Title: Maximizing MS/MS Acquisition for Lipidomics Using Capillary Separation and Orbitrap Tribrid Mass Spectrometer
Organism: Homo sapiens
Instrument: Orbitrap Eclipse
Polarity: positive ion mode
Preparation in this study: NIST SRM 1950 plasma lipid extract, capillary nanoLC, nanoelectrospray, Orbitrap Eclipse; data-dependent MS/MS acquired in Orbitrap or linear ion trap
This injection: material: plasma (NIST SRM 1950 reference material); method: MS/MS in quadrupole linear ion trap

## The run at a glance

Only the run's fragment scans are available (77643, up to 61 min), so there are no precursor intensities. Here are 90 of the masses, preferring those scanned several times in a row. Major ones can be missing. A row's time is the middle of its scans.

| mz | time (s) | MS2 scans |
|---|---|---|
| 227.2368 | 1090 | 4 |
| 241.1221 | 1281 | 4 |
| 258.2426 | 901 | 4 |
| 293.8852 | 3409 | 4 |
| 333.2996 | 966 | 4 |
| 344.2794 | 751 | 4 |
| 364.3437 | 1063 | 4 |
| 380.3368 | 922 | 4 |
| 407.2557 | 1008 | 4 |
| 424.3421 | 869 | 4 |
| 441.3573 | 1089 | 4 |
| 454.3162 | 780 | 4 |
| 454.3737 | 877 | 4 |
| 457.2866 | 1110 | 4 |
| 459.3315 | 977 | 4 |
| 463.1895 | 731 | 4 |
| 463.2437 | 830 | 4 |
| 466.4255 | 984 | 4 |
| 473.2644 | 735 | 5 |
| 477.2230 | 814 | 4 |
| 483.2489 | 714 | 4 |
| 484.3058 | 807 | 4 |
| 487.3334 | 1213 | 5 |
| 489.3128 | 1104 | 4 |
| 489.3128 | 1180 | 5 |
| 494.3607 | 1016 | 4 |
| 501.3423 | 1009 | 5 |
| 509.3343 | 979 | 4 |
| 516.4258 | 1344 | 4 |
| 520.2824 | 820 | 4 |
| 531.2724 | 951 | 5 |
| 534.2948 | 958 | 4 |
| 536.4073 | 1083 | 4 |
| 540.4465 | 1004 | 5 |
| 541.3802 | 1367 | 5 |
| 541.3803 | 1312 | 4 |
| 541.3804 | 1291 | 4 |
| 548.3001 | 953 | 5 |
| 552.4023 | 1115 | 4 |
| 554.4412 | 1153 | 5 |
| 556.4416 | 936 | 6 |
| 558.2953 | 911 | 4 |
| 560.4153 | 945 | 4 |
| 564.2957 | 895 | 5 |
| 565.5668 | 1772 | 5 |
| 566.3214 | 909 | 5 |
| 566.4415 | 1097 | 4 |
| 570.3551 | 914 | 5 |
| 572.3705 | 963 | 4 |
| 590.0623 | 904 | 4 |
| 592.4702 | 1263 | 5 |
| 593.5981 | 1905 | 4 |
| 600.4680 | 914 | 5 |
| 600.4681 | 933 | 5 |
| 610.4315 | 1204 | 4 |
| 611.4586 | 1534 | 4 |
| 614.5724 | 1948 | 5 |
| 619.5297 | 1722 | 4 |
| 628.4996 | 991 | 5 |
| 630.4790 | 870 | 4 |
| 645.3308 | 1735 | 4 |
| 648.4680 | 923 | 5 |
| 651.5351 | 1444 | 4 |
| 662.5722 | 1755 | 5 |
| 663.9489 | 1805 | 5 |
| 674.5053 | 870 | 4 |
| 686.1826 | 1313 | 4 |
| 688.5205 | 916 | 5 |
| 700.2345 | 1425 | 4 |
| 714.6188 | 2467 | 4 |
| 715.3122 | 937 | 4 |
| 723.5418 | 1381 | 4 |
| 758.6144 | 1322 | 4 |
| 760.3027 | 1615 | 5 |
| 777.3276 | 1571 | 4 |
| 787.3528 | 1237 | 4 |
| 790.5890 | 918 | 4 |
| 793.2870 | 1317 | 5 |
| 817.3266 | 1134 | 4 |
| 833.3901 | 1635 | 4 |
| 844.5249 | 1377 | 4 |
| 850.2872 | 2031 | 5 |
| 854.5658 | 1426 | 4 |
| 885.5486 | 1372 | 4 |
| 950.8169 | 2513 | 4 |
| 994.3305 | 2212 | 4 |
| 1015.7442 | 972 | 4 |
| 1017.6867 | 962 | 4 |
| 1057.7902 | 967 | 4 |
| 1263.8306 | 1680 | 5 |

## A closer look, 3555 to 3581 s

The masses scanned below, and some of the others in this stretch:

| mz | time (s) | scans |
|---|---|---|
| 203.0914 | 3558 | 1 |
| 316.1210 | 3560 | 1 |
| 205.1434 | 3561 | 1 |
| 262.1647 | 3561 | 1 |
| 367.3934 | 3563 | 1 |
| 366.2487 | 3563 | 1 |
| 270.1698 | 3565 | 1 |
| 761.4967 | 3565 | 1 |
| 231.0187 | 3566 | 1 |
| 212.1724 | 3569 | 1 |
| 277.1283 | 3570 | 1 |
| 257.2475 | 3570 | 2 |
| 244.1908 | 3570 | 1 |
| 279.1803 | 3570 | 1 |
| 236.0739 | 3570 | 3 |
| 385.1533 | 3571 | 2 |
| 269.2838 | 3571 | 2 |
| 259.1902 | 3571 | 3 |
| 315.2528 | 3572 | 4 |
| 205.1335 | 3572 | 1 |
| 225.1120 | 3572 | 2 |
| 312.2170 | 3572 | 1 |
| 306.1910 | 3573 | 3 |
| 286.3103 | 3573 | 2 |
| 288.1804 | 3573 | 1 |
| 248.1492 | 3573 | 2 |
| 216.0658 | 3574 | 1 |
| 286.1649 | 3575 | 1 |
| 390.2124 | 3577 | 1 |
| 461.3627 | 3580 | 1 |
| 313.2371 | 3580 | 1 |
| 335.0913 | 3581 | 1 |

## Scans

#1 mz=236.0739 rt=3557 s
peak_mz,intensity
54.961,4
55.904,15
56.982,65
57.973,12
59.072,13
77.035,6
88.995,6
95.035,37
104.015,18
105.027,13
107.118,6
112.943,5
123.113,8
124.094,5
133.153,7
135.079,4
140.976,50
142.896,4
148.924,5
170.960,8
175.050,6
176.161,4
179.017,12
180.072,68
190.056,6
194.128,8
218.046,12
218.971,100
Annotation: Tentative composition C12H14NO2S+. A better scan would help confirm this. Much of the strong signal is not assigned to this ion.

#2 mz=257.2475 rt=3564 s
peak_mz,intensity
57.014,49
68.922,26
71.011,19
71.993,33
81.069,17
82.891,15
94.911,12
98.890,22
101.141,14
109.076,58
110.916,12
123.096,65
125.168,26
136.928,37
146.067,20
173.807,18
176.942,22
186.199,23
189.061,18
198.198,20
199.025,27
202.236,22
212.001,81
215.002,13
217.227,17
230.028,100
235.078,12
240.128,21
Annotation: Formula: undetermined. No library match.

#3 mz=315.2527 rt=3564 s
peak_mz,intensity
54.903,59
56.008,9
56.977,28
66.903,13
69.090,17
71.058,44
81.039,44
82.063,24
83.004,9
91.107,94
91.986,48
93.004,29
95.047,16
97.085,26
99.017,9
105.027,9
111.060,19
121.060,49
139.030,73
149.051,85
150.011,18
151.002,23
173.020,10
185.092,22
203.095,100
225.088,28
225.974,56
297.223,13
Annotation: Tentative composition C18H35O4+. A better scan would help confirm this. Much of the strong signal is not assigned to this ion.

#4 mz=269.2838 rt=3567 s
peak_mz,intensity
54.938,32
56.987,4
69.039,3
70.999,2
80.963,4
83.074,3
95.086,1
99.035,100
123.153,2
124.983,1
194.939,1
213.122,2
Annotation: Tentative composition C18H37O+. A better scan would help confirm this. Much of the strong signal is not assigned to this ion.

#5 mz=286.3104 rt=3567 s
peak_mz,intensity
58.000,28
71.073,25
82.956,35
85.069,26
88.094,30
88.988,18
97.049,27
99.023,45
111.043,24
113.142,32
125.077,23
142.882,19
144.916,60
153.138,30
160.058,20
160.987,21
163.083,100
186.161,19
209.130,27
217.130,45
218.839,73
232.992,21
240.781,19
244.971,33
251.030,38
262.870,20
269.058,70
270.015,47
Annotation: Tentative composition C18H40NO+. Much of the strong signal is not assigned to this ion.

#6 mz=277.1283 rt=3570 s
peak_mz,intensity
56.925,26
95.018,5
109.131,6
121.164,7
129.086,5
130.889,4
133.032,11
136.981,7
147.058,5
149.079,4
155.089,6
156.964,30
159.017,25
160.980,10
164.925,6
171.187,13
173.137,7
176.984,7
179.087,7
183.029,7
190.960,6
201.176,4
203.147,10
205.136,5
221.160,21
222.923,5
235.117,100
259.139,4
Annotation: Tentative composition C12H21O7+.

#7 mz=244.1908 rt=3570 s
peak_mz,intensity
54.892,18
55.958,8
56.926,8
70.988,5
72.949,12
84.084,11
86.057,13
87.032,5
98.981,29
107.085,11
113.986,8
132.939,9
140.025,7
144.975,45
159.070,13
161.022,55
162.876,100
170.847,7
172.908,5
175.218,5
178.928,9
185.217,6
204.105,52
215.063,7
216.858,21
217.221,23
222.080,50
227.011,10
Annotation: Tentative composition C13H26NO3+. Much of the strong signal is not assigned to this ion.

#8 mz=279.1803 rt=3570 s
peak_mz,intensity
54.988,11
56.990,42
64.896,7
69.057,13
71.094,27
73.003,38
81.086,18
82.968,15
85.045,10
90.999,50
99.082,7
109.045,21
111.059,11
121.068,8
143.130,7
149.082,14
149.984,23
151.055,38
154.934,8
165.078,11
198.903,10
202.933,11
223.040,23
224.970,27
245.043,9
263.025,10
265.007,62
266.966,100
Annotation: Formula: undetermined. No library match.

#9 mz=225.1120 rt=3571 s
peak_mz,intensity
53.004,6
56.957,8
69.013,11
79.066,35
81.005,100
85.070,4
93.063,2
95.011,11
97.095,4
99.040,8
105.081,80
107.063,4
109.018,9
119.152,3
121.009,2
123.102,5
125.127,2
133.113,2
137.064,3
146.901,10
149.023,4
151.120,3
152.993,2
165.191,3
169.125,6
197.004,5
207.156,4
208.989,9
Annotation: Composition C12H17O4+; not identified further. A better scan would help confirm this.

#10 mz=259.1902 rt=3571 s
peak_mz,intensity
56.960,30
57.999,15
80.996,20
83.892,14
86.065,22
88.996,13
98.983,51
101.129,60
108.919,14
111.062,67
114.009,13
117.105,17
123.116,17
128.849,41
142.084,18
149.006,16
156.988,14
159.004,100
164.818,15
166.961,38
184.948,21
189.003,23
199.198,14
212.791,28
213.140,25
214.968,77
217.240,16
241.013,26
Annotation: Formula: undetermined. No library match.

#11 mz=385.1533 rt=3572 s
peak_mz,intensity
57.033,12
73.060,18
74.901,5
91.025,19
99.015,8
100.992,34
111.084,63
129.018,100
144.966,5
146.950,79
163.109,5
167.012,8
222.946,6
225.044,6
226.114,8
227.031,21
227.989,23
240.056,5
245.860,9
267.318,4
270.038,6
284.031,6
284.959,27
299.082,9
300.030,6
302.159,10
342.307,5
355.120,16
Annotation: Formula: undetermined. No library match.

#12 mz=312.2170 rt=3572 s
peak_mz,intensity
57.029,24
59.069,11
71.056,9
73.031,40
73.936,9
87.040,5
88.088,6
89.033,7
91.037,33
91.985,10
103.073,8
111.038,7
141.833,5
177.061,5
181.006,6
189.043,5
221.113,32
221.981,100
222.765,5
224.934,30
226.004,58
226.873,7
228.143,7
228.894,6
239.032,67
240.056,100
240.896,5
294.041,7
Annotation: Tentative composition C17H30NO4+. Much of the strong signal is not assigned to this ion.

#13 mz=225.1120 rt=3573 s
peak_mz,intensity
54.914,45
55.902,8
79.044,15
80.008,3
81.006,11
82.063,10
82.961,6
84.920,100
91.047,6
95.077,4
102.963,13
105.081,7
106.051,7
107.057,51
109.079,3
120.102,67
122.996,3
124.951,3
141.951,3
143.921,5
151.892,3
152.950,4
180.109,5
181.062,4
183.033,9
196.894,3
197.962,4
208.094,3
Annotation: Composition C12H17O4+; not identified further. A better scan would help confirm this. Much of the strong signal is not assigned to this ion.

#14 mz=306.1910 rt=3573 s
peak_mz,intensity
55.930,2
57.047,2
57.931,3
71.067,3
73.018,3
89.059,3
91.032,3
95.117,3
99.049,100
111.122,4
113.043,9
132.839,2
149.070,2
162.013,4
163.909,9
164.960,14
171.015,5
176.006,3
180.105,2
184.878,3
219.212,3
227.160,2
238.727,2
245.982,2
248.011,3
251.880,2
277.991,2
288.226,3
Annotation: Tentative composition C14H28NO6+. A better scan would help confirm this. Much of the strong signal is not assigned to this ion.

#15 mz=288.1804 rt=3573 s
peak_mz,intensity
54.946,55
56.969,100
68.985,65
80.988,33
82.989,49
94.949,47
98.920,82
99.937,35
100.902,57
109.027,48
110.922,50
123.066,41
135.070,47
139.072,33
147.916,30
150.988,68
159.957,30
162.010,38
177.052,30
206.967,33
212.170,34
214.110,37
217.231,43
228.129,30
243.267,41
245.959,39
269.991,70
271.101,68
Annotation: Tentative composition C14H26NO5+. Another ion of the same compound would help confirm this. Much of the strong signal is not assigned to this ion.

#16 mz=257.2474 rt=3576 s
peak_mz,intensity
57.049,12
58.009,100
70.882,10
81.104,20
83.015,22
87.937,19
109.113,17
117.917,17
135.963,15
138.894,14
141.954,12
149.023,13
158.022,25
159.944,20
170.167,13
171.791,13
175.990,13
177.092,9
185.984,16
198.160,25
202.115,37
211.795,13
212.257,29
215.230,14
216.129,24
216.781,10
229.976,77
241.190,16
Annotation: Tentative composition C16H33O2+. Much of the strong signal is not assigned to this ion.

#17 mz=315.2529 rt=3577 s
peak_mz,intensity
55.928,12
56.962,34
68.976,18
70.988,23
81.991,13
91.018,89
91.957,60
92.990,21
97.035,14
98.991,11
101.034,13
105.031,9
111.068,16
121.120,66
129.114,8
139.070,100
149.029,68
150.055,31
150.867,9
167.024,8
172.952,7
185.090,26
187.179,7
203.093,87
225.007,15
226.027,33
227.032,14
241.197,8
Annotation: Tentative composition C18H35O4+. Much of the strong signal is not assigned to this ion.

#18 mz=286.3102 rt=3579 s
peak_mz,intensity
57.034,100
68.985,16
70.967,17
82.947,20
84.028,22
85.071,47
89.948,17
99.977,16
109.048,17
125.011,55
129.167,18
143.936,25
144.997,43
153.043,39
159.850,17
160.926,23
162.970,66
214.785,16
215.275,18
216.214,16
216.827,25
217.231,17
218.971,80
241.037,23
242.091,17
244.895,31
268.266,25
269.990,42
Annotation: Tentative composition C18H40NO+. Much of the strong signal is not assigned to this ion.

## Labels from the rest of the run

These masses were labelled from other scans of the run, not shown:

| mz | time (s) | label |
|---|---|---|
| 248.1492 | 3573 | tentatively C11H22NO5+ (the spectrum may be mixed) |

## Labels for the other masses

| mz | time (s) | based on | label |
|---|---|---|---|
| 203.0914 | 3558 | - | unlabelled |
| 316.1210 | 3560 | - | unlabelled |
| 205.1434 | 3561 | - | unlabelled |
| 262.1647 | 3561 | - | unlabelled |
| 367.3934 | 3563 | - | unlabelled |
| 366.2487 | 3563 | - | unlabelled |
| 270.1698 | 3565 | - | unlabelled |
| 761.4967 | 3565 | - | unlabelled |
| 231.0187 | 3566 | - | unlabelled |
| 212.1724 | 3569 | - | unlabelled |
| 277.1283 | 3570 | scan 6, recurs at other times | tentatively C12H21O7+ (perhaps background, or a peak's tail) |
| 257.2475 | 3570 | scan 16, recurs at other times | tentatively C16H33O2+ (the spectrum may be mixed) (perhaps background, or a peak's tail) |
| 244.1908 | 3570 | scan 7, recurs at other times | tentatively C13H26NO3+ (the spectrum may be mixed) (perhaps background, or a peak's tail) |
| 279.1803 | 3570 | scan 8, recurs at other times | unlabelled (perhaps background, or a peak's tail) |
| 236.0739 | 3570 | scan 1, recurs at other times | tentatively C12H14NO2S+ (the spectrum may be mixed) (perhaps background, or a peak's tail) |
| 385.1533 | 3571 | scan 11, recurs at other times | unlabelled (perhaps background, or a peak's tail) |
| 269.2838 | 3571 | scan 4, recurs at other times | tentatively C18H37O+ (the spectrum may be mixed) (perhaps background, or a peak's tail) |
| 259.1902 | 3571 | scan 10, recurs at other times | unlabelled (perhaps background, or a peak's tail) |
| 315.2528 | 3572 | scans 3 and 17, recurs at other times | tentatively C18H35O4+ (the spectrum may be mixed) (perhaps background, or a peak's tail) |
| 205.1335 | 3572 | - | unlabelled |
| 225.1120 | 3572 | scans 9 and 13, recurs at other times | probably C12H17O4+ (perhaps background, or a peak's tail) |
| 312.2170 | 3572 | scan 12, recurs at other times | tentatively C17H30NO4+ (the spectrum may be mixed) (perhaps background, or a peak's tail) |
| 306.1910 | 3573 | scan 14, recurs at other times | tentatively C14H28NO6+ (the spectrum may be mixed) (perhaps background, or a peak's tail) |
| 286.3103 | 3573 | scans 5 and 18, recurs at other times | tentatively C18H40NO+ (the spectrum may be mixed) (perhaps background, or a peak's tail) |
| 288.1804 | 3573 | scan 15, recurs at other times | tentatively C14H26NO5+ (the spectrum may be mixed) (perhaps background, or a peak's tail) |
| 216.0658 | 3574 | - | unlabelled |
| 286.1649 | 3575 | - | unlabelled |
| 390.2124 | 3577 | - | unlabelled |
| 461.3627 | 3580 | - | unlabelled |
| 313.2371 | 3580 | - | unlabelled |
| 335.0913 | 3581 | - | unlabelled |